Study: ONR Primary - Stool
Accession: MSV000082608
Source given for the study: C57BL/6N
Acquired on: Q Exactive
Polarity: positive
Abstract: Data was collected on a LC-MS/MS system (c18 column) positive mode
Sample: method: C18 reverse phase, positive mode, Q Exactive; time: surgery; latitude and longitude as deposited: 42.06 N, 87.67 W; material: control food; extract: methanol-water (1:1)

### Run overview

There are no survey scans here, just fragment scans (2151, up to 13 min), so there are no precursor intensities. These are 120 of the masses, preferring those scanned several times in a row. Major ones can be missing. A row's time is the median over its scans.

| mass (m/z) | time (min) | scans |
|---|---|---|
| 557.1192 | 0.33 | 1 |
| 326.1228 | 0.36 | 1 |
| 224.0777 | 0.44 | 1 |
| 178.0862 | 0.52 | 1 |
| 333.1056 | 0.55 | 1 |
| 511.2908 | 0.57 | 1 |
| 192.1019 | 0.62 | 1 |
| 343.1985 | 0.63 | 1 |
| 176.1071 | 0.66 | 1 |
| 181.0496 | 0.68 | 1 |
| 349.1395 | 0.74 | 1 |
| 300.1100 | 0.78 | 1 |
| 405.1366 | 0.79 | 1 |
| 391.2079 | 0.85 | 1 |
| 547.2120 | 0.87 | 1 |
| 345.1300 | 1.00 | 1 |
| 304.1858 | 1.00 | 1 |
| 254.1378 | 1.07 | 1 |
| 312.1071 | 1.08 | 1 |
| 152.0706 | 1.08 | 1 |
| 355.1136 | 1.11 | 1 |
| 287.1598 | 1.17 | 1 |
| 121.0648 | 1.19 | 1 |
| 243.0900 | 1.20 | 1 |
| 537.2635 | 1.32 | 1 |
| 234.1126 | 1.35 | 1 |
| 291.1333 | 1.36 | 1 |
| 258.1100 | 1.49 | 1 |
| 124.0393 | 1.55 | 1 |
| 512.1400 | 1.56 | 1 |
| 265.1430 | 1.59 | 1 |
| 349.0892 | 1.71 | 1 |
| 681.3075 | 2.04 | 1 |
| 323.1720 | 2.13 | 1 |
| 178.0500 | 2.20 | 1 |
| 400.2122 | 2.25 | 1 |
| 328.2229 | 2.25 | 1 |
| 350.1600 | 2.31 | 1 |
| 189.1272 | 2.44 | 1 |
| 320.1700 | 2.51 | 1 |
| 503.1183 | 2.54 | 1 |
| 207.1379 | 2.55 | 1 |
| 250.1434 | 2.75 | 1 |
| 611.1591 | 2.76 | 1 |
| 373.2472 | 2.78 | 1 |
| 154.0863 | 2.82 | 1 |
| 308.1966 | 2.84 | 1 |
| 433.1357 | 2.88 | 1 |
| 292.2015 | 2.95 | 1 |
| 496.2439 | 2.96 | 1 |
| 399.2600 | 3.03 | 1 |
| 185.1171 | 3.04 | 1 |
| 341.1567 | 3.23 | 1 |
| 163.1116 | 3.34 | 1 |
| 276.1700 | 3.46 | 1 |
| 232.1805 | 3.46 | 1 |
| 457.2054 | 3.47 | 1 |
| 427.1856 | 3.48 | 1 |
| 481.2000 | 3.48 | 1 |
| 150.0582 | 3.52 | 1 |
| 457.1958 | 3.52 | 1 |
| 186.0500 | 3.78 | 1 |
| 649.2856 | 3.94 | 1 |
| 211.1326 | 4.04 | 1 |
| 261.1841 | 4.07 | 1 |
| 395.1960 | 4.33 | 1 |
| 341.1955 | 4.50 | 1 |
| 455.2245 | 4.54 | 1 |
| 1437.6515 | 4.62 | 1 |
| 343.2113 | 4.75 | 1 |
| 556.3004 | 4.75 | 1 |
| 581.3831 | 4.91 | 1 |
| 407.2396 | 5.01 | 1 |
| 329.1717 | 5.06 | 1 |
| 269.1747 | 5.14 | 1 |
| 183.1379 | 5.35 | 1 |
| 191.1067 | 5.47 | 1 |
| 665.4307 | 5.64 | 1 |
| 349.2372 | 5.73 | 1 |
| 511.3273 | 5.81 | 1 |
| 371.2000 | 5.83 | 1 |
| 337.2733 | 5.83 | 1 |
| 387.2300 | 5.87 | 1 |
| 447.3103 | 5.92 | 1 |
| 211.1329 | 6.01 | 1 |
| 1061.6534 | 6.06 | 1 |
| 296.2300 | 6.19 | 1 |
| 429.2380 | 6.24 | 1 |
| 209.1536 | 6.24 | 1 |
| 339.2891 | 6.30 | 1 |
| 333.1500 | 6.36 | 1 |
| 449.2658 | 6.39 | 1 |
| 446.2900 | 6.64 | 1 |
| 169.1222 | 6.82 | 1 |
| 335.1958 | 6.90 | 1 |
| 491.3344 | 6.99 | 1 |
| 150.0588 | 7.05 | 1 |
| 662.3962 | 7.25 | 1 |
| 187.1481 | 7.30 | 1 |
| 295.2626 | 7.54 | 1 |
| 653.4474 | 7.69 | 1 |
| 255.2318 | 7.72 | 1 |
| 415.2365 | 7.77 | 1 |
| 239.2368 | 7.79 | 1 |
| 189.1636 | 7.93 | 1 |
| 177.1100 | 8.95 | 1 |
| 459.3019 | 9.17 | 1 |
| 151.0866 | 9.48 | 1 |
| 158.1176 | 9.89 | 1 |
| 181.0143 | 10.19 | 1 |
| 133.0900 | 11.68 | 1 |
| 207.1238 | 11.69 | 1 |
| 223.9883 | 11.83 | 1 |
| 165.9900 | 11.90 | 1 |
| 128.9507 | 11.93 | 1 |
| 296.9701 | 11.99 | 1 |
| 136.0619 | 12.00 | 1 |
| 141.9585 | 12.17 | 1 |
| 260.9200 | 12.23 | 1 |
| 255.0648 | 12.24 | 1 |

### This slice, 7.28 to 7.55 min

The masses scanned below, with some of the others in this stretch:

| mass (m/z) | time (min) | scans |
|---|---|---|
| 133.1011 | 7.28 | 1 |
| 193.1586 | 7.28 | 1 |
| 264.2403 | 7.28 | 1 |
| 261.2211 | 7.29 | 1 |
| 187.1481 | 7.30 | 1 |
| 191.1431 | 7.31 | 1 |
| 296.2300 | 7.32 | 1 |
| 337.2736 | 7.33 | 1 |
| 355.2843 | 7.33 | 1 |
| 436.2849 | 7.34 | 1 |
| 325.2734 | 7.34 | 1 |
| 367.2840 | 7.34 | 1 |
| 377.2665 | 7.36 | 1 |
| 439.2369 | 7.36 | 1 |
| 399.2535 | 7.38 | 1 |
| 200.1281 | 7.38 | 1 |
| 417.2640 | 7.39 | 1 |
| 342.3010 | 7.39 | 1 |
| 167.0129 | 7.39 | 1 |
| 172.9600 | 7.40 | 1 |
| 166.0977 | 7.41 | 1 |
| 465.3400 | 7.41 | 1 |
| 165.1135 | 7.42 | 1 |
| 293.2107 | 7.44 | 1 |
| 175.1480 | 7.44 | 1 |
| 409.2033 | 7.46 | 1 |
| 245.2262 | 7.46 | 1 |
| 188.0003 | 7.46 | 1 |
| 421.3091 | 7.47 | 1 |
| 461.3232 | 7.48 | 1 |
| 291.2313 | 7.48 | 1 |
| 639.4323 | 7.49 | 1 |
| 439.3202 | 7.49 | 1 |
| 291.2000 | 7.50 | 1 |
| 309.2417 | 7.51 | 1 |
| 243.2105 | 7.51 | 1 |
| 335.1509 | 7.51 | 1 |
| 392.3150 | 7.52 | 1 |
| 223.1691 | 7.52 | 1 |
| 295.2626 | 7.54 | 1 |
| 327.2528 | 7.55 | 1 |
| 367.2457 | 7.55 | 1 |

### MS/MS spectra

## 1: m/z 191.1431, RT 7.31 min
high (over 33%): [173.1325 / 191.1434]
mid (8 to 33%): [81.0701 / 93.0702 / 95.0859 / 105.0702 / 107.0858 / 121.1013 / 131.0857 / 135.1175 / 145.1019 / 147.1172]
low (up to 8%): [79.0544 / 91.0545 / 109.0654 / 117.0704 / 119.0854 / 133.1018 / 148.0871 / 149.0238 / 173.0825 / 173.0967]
The ion is C13H19O+. (p = 1.00).
Peaks: 79.0544 C6H7+; 81.0701 C6H9+; 91.0545 C7H7+; 93.0702 C7H9+ (C6H10O lost); 95.0859 C7H11+ (C6H8O lost); 105.0702 C8H9+ (C5H10O lost); 107.0858 C8H11+ (C5H8O lost); 109.0654 C7H9O+ (C6H10 lost); 117.0704 C9H9+ (C4H10O lost); 119.0854 C9H11+ (C4H8O lost); 121.1013 C9H13+ (C4H6O lost); 131.0857 C10H11+ (C3H8O lost); 133.1018 C10H13+ (C3H6O lost); 135.1175 C10H15+ (C3H4O lost); 145.1019 C11H13+ (C2H6O lost); 147.1172 C11H15+ (C2H4O lost); 173.1325 C13H17+ (H2O lost); 191.1434 C13H19O+ precursor

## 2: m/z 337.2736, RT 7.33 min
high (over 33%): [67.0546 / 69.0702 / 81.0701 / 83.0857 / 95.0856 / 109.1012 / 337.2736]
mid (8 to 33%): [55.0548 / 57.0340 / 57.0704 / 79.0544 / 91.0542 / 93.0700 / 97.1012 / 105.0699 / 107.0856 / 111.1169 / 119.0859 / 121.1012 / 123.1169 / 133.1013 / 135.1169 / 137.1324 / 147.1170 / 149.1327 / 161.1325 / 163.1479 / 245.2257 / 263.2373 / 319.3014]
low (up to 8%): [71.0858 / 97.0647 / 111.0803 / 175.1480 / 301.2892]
The ion is C21H37O3+. (p = 1.00).
Peaks: 55.0548 C4H7+; 57.0340 C3H5O+; 57.0704 C4H9+; 67.0546 C5H7+; 69.0702 C5H9+; 71.0858 C5H11+; 79.0544 C6H7+; 81.0701 C6H9+; 83.0857 C6H11+; 91.0542 C7H7+; 93.0700 C7H9+; 95.0856 C7H11+; 97.0647 C6H9O+; 97.1012 C7H13+; 105.0699 C8H9+; 107.0856 C8H11+; 109.1012 C8H13+; 111.0803 C7H11O+; 111.1169 C8H15+; 119.0859 C9H11+; 121.1012 C9H13+; 123.1169 C9H15+; 133.1013 C10H13+; 135.1169 C10H15+; 137.1324 C10H17+; 147.1170 C11H15+; 149.1327 C11H17+; 161.1325 C12H17+; 163.1479 C12H19+; 175.1480 C13H19+; 245.2257 C18H29+ (C3H8O3 lost); 263.2373 C18H31O+ (C3H6O2 lost); 337.2736 C21H37O3+ precursor

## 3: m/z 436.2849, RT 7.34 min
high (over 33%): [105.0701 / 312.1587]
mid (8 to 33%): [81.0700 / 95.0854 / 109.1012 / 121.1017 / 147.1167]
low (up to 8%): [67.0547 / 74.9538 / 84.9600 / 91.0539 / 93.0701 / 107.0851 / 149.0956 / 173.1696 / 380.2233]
Likely formula C28H37NO3 ([M+H]+, ion C28H38NO3+). (p = 0.90).
Peaks: 67.0547 C5H7+; 81.0700 C6H9+; 91.0539 C7H7+; 93.0701 C7H9+; 95.0854 C7H11+; 105.0701 C8H9+; 107.0851 C8H11+; 109.1012 C8H13+; 121.1017 C9H13+; 147.1167 C11H15+; 149.0956 C10H13O+; 312.1587 C19H22NO3+; 380.2233 C24H30NO3+ (C4H8 lost)

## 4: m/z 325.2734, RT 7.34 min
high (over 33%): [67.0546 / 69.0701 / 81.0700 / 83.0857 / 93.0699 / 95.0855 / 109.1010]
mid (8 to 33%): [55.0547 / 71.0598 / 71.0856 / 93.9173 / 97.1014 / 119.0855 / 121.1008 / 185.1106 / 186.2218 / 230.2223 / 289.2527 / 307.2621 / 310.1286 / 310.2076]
The ion is C20H37O3+. (p = 1.00).
Peaks: 55.0547 C4H7+; 67.0546 C5H7+; 69.0701 C5H9+; 71.0856 C5H11+; 81.0700 C6H9+; 83.0857 C6H11+; 93.0699 C7H9+; 95.0855 C7H11+; 97.1014 C7H13+; 109.1010 C8H13+; 119.0855 C9H11+; 121.1008 C9H13+; 289.2527 C20H33O+ (2 H2O lost); 307.2621 C20H35O2+ (H2O lost)

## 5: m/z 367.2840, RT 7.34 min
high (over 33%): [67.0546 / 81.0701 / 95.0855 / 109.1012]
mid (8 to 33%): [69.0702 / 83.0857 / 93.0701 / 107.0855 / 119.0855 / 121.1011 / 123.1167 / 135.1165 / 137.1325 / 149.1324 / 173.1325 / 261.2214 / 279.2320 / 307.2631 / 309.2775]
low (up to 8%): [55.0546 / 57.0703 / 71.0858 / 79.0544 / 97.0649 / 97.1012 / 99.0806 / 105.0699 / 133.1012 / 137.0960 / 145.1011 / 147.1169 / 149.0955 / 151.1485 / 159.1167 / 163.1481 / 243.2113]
The ion is C22H39O4+. (p = 0.99). Likely class: Fatty Acyls.
Peaks: 55.0546 C4H7+; 57.0703 C4H9+; 67.0546 C5H7+; 69.0702 C5H9+; 71.0858 C5H11+; 79.0544 C6H7+; 81.0701 C6H9+; 83.0857 C6H11+; 93.0701 C7H9+; 95.0855 C7H11+; 97.0649 C6H9O+; 97.1012 C7H13+; 99.0806 C6H11O+; 105.0699 C8H9+; 107.0855 C8H11+; 109.1012 C8H13+; 119.0855 C9H11+; 121.1011 C9H13+; 123.1167 C9H15+; 133.1012 C10H13+; 135.1165 C10H15+; 137.0960 C9H13O+; 137.1325 C10H17+; 145.1011 C11H13+; 147.1169 C11H15+; 149.0955 C10H13O+; 149.1324 C11H17+; 151.1485 C11H19+; 159.1167 C12H15+; 163.1481 C12H19+; 173.1325 C13H17+; 261.2214 C18H29O+; 279.2320 C18H31O2+ (C4H8O2 lost); 307.2631 C20H35O2+ (C2H4O2 lost)

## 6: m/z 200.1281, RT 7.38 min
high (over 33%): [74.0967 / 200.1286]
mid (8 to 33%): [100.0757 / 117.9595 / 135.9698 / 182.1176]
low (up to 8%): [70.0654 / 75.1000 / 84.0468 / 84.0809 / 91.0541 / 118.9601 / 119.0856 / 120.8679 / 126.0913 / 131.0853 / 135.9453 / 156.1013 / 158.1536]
The ion is C10H18NO3+. (p = 1.00).
Peaks: 70.0654 C4H8N+; 74.0967 C4H12N+; 84.0809 C5H10N+; 91.0541 C7H7+; 100.0757 C5H10NO+; 119.0856 C9H11+; 126.0913 C7H12NO+ (C3H6O2 lost); 156.1013 C8H14NO2+ (C2H4O lost); 182.1176 C10H16NO2+ (H2O lost); 200.1286 C10H18NO3+ precursor

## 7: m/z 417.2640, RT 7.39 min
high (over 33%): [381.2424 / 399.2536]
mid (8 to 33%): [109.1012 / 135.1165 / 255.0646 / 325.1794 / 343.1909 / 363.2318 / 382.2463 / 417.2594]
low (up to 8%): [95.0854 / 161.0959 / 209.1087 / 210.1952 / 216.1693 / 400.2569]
Likely formula C25H36O5 ([M+H]+, ion C25H37O5+). (p = 0.90).
Possible structures for C25H36O5 [M+H]+ (probability): 30% CC(C)=CCC12CC3C(CC(C(C)(C)O)C3(C)C)(C(=O)C(C(=O)C(C)C)C1=O)C2=O; 3% Bipolarin D, CC(C)=CC1CC(C)C2(CCC3(C)CC4C(C(=O)CC4(C)O)C(C(=O)O)=CCC32)O1; 67% not listed
Peaks: 95.0854 C7H11+; 109.1012 C8H13+; 135.1165 C10H15+; 161.0959 C11H13O+; 343.1909 C21H27O4+ (C4H10O lost); 363.2318 C25H31O2+ (3 H2O lost); 381.2424 C25H33O3+ (2 H2O lost); 399.2536 C25H35O4+ (H2O lost); 417.2594 C25H37O5+ precursor

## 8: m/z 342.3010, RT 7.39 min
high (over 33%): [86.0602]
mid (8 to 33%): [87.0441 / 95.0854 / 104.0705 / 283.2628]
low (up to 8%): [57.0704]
[M+H]+, C20H39NO3, CCCCCCCCCCCCCCCC(=O)NCCCC(=O)O, GABA-C16:0 [level 2] The spectrum does not separate it from N-Stearoylglycine.
Peaks: 57.0704 C4H9+; 86.0602 C4H8NO+; 87.0441 C4H7O2+; 95.0854 C7H11+; 104.0705 C4H10NO2+

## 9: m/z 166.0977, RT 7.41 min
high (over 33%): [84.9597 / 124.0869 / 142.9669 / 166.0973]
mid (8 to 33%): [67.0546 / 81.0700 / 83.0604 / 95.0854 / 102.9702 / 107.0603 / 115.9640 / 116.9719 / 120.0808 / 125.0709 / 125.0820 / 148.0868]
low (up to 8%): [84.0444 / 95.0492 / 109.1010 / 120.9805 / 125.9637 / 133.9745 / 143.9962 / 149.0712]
Ion formula probably C8H12N3O+. Some main peaks are unassigned, so the spectrum may be mixed.

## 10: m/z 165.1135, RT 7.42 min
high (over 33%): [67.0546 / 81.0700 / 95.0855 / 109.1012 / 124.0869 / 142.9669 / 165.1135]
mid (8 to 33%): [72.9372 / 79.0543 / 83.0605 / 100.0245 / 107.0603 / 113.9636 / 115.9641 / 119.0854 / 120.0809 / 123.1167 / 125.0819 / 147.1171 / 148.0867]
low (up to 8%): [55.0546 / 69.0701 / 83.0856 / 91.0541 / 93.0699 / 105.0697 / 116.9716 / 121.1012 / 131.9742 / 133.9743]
The ion is C8H13N4+. (p = 0.96).
Peaks: 55.0546 C4H7+; 67.0546 C5H7+ (C3H6N4 lost); 69.0701 C5H9+ (C3H4N4 lost); 79.0543 C6H7+ (C2H6N4 lost); 81.0700 C6H9+ (C2H4N4 lost); 83.0605 C4H7N2+ (C4H6N2 lost); 83.0856 C6H11+ (C2H2N4 lost); 107.0603 C6H7N2+ (C2H6N2 lost); 124.0869 C6H10N3+ (C2H3N lost); 125.0819 C5H9N4+ (C3H4 lost); 148.0867 C8H10N3+ (NH3 lost); 165.1135 C8H13N4+ precursor

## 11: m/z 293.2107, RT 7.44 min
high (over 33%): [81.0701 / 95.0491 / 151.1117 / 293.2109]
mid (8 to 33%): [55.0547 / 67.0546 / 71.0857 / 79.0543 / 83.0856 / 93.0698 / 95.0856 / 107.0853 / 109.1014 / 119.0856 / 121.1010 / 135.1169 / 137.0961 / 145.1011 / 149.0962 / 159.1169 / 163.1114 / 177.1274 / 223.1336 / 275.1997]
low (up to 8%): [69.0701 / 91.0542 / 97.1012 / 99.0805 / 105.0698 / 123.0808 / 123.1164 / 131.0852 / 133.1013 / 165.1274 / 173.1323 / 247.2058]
The ion is C18H29O3+. (p = 1.00).
Peaks: 55.0547 C4H7+; 67.0546 C5H7+; 69.0701 C5H9+; 71.0857 C5H11+; 79.0543 C6H7+; 81.0701 C6H9+; 83.0856 C6H11+; 91.0542 C7H7+; 93.0698 C7H9+; 95.0491 C6H7O+; 95.0856 C7H11+; 97.1012 C7H13+; 99.0805 C6H11O+; 105.0698 C8H9+; 107.0853 C8H11+; 109.1014 C8H13+; 119.0856 C9H11+; 121.1010 C9H13+; 123.0808 C8H11O+; 123.1164 C9H15+; 131.0852 C10H11+; 133.1013 C10H13+; 135.1169 C10H15+; 137.0961 C9H13O+; 145.1011 C11H13+; 149.0962 C10H13O+; 151.1117 C10H15O+; 159.1169 C12H15+; 163.1114 C11H15O+; 165.1274 C11H17O+; 173.1323 C13H17+; 177.1274 C12H17O+; 223.1336 C13H19O3+ (C5H10 lost); 247.2058 C17H27O+ (CH2O2 lost); 275.1997 C18H27O2+ (H2O lost); 293.2109 C18H29O3+ precursor

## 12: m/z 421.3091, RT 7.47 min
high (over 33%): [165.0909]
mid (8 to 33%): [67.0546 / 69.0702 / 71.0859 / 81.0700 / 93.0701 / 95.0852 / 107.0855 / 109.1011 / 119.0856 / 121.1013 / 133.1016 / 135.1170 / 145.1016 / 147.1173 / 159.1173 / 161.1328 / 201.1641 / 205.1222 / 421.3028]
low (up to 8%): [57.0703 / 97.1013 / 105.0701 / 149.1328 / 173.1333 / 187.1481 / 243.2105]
Ion formula probably C29H41O2+. (p = 0.76).
Possible structures (probability): 19% CC(C)=CCCC(C)=CC=CC(C)=CC=CC1(C)CCc2c(C)c(O)c(C)c(C)c2O1 as [M+H]+; 5% COc1cc(C)c(OC)c(CC=C(C)CC(O)C=C(C)CCC=C(C)C(O)CC=C(C)C)c1 as [M+H-2H2O]+ (in silico); 3% CC(=CCCC(C)=CCCC1(C)CCc2c(C)c(O)c(C)c(C)c2O1)CCC=C(CO)CO as [M+H-2H2O]+; 73% not listed
Peaks: 57.0703 C4H9+; 67.0546 C5H7+; 69.0702 C5H9+; 71.0859 C5H11+; 81.0700 C6H9+; 93.0701 C7H9+; 95.0852 C7H11+; 97.1013 C7H13+; 105.0701 C8H9+; 107.0855 C8H11+; 109.1011 C8H13+; 119.0856 C9H11+; 121.1013 C9H13+; 133.1016 C10H13+; 135.1170 C10H15+; 145.1016 C11H13+; 147.1173 C11H15+; 149.1328 C11H17+; 159.1173 C12H15+; 161.1328 C12H17+; 165.0909 C10H13O2+; 173.1333 C13H17+; 187.1481 C14H19+; 201.1641 C15H21+; 205.1222 C13H17O2+; 243.2105 C18H27+

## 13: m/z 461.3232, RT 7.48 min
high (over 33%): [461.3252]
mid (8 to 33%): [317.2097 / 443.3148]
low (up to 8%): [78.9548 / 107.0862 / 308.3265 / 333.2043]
Ion formula probably C26H46NaO5+. (p = 0.61).
Peaks: 107.0862 C8H11+; 317.2097 C18H30NaO3+; 333.2043 C18H30NaO4+; 443.3148 C26H44NaO4+ (H2O lost); 461.3252 C26H46NaO5+ precursor

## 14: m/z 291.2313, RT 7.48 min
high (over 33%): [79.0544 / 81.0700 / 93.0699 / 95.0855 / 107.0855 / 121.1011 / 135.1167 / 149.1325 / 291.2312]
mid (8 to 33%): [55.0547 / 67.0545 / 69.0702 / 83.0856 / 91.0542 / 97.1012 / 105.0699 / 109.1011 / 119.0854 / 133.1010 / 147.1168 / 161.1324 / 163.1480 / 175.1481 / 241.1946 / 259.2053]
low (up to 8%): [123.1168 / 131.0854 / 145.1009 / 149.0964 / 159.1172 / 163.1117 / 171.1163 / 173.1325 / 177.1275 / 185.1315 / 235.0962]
The ion is C19H31O2+. (p = 1.00). Likely class: Fatty Acyls.
Peaks: 55.0547 C4H7+; 67.0545 C5H7+; 69.0702 C5H9+; 79.0544 C6H7+; 81.0700 C6H9+; 83.0856 C6H11+; 91.0542 C7H7+; 93.0699 C7H9+; 95.0855 C7H11+; 97.1012 C7H13+; 105.0699 C8H9+; 107.0855 C8H11+; 109.1011 C8H13+; 119.0854 C9H11+; 121.1011 C9H13+; 123.1168 C9H15+; 131.0854 C10H11+; 133.1010 C10H13+; 135.1167 C10H15+; 145.1009 C11H13+; 147.1168 C11H15+; 149.0964 C10H13O+; 149.1325 C11H17+; 159.1172 C12H15+; 161.1324 C12H17+; 163.1117 C11H15O+; 163.1480 C12H19+; 173.1325 C13H17+; 175.1481 C13H19+; 177.1275 C12H17O+; 241.1946 C18H25+; 259.2053 C18H27O+ (CH4O lost); 291.2312 C19H31O2+ precursor

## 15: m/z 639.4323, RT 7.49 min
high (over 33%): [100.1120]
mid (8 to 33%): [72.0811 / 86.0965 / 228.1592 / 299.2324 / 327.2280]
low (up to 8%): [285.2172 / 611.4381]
Likely formula C33H58N4O8 ([M+H]+, ion C33H59N4O8+). (p = 0.99). Likely class: Peptidomimetics.
Peaks: 72.0811 C4H10N+; 86.0965 C5H12N+; 100.1120 C6H14N+; 228.1592 C12H22NO3+; 285.2172 C15H29N2O3+; 299.2324 C16H31N2O3+; 327.2280 C17H31N2O4+; 611.4381 C32H59N4O7+ (CO lost)

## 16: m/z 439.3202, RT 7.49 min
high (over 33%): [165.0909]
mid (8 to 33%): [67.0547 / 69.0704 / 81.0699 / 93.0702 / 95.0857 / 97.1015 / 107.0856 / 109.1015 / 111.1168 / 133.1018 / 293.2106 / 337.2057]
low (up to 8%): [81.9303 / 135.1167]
The ion is C29H43O3+. (p = 1.00).
Peaks: 67.0547 C5H7+; 69.0704 C5H9+; 81.0699 C6H9+; 93.0702 C7H9+; 95.0857 C7H11+; 97.1015 C7H13+; 107.0856 C8H11+; 109.1015 C8H13+; 111.1168 C8H15+; 133.1018 C10H13+; 135.1167 C10H15+; 165.0909 C10H13O2+; 293.2106 C18H29O3+

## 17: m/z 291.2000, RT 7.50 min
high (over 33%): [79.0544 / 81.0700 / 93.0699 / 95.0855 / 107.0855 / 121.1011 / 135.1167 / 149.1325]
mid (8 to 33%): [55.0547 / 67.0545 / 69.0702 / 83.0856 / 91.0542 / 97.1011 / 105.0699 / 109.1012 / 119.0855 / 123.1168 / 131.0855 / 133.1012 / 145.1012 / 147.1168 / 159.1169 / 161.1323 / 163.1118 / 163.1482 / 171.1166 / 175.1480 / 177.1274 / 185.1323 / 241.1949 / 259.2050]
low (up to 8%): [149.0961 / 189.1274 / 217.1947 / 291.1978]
Small ions: 97.1011 C7H13+, 91.0542 C7H7+, 83.0856 C6H11+, 81.0700 C6H9+, 79.0544 C6H7+, 69.0702 C5H9+, 67.0545 C5H7+, 55.0547 C4H7+.

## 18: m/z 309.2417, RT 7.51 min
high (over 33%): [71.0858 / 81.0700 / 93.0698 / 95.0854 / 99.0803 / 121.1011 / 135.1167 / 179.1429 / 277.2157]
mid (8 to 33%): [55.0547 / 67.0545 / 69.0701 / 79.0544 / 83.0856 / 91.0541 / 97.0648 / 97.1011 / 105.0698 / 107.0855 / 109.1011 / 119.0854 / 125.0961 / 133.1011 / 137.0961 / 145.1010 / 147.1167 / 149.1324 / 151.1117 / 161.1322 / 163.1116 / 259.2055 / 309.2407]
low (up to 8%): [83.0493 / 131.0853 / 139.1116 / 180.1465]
Tentatively the lipid FA 18:3;O methyl ester (C19H32O3, [M+H]+). (p = 0.65).
Peaks: 55.0547 C4H7+; 67.0545 C5H7+; 69.0701 C5H9+; 71.0858 C5H11+; 79.0544 C6H7+; 81.0700 C6H9+; 83.0493 C5H7O+; 83.0856 C6H11+; 91.0541 C7H7+; 93.0698 C7H9+; 95.0854 C7H11+; 97.0648 C6H9O+; 97.1011 C7H13+; 99.0803 C6H11O+; 105.0698 C8H9+; 107.0855 C8H11+; 109.1011 C8H13+; 119.0854 C9H11+; 121.1011 C9H13+; 125.0961 C8H13O+; 131.0853 C10H11+; 133.1011 C10H13+; 135.1167 C10H15+; 137.0961 C9H13O+; 139.1116 C9H15O+; 145.1010 C11H13+; 147.1167 C11H15+; 149.1324 C11H17+; 151.1117 C10H15O+; 161.1322 C12H17+; 163.1116 C11H15O+; 179.1429 C12H19O+; 259.2055 C18H27O+; 277.2157 C18H29O2+ (CH4O lost); 309.2407 C19H33O3+ precursor

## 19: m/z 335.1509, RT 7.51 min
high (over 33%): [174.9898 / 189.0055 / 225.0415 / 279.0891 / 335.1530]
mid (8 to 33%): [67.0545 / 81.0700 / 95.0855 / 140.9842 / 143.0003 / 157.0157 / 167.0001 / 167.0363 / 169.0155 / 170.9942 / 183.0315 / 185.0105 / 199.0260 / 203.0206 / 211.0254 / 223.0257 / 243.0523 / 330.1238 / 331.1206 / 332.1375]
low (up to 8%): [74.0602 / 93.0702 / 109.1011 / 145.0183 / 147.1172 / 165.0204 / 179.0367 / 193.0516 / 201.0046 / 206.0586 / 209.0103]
Precursor loses C4H8 to 279.0891. Small ions: 147.1172 C11H15+, 109.1011 C8H13+, 95.0855 C7H11+, 93.0702 C7H9+, 81.0700 C6H9+, 74.0602 C3H8NO+, 67.0545 C5H7+.

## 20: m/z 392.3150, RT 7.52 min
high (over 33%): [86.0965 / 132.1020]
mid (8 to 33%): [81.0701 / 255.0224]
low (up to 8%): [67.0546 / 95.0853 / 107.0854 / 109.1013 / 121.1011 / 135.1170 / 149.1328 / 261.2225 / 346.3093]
Likely formula C24H41NO3 ([M+H]+, ion C24H42NO3+). (p = 0.96). Likely class: Carboxylic acids and derivatives.
Peaks: 67.0546 C5H7+; 81.0701 C6H9+; 86.0965 C5H12N+; 95.0853 C7H11+; 107.0854 C8H11+; 109.1013 C8H13+; 121.1011 C9H13+; 132.1020 C6H14NO2+; 135.1170 C10H15+; 149.1328 C11H17+; 346.3093 C23H40NO+ (CH2O2 lost)

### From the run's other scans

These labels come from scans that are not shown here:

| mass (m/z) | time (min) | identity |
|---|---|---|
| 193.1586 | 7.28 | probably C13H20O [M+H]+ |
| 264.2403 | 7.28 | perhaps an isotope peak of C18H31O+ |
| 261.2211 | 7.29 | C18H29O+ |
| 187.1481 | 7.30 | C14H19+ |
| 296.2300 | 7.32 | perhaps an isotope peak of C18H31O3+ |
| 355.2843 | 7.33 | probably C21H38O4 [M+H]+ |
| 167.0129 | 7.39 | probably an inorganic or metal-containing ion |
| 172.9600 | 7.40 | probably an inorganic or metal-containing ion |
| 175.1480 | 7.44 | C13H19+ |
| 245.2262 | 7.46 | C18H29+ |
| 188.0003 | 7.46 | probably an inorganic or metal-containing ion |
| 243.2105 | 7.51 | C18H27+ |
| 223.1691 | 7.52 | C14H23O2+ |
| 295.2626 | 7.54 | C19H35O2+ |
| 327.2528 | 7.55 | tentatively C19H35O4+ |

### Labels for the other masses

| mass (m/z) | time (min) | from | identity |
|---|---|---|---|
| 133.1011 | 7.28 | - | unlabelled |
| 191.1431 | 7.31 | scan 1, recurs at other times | C13H19O+ (perhaps background, or a peak's tail) |
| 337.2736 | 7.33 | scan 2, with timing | probably [M+H-H2O]+ of the molecule that gives 355.2843 (C21H38O4) |
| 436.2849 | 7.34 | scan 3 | probably C28H37NO3 [M+H]+ |
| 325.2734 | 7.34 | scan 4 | C20H37O3+ |
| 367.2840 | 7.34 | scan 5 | C22H39O4+ |
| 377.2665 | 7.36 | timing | probably [M+Na]+ of the molecule that gives 355.2843 (C21H38O4) |
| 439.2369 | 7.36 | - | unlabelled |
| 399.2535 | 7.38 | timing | probably [M+H-H2O]+ of the molecule that gives 417.2640 (C25H36O5) |
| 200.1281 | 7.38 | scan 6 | C10H18NO3+ |
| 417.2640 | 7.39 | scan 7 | probably C25H36O5 [M+H]+ |
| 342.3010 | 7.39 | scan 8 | putatively GABA-C16:0 or an isomer, C20H39NO3 [M+H]+ |
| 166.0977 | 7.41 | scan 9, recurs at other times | tentatively C8H12N3O+ (the spectrum may be mixed) (perhaps background, or a peak's tail) |
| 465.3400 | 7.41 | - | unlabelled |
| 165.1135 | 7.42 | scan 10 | C8H13N4+ |
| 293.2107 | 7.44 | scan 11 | C18H29O3+ |
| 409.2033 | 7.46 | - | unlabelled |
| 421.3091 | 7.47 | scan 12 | tentatively C29H41O2+ |
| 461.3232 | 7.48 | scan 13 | tentatively C26H46NaO5+ |
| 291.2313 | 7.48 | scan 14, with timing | probably [M+H-H2O]+ of the molecule that gives 309.2417 (tentatively FA 18:3;O methyl ester) |
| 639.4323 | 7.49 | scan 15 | probably C33H58N4O8 [M+H]+ |
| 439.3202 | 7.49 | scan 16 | C29H43O3+ |
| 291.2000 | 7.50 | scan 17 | unlabelled |
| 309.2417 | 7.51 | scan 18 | tentatively FA 18:3;O methyl ester, C19H32O3 [M+H]+ |
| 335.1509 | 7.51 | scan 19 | unlabelled |
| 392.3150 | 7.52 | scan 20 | probably C24H41NO3 [M+H]+ |
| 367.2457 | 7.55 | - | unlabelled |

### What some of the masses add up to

- At 7.33 min, 3 masses probably come from one molecule, C21H38O4: 355.2843 [M+H]+, 377.2665 [M+Na]+ and 337.2736 [M+H-H2O]+.
- At 7.39 min, 2 masses probably come from one molecule, C25H36O5: 417.2640 [M+H]+ and 399.2535 [M+H-H2O]+.
- At 7.51 min, 2 masses probably come from one molecule, tentatively FA 18:3;O methyl ester (C19H32O3): 309.2417 [M+H]+ and 291.2313 [M+H-H2O]+.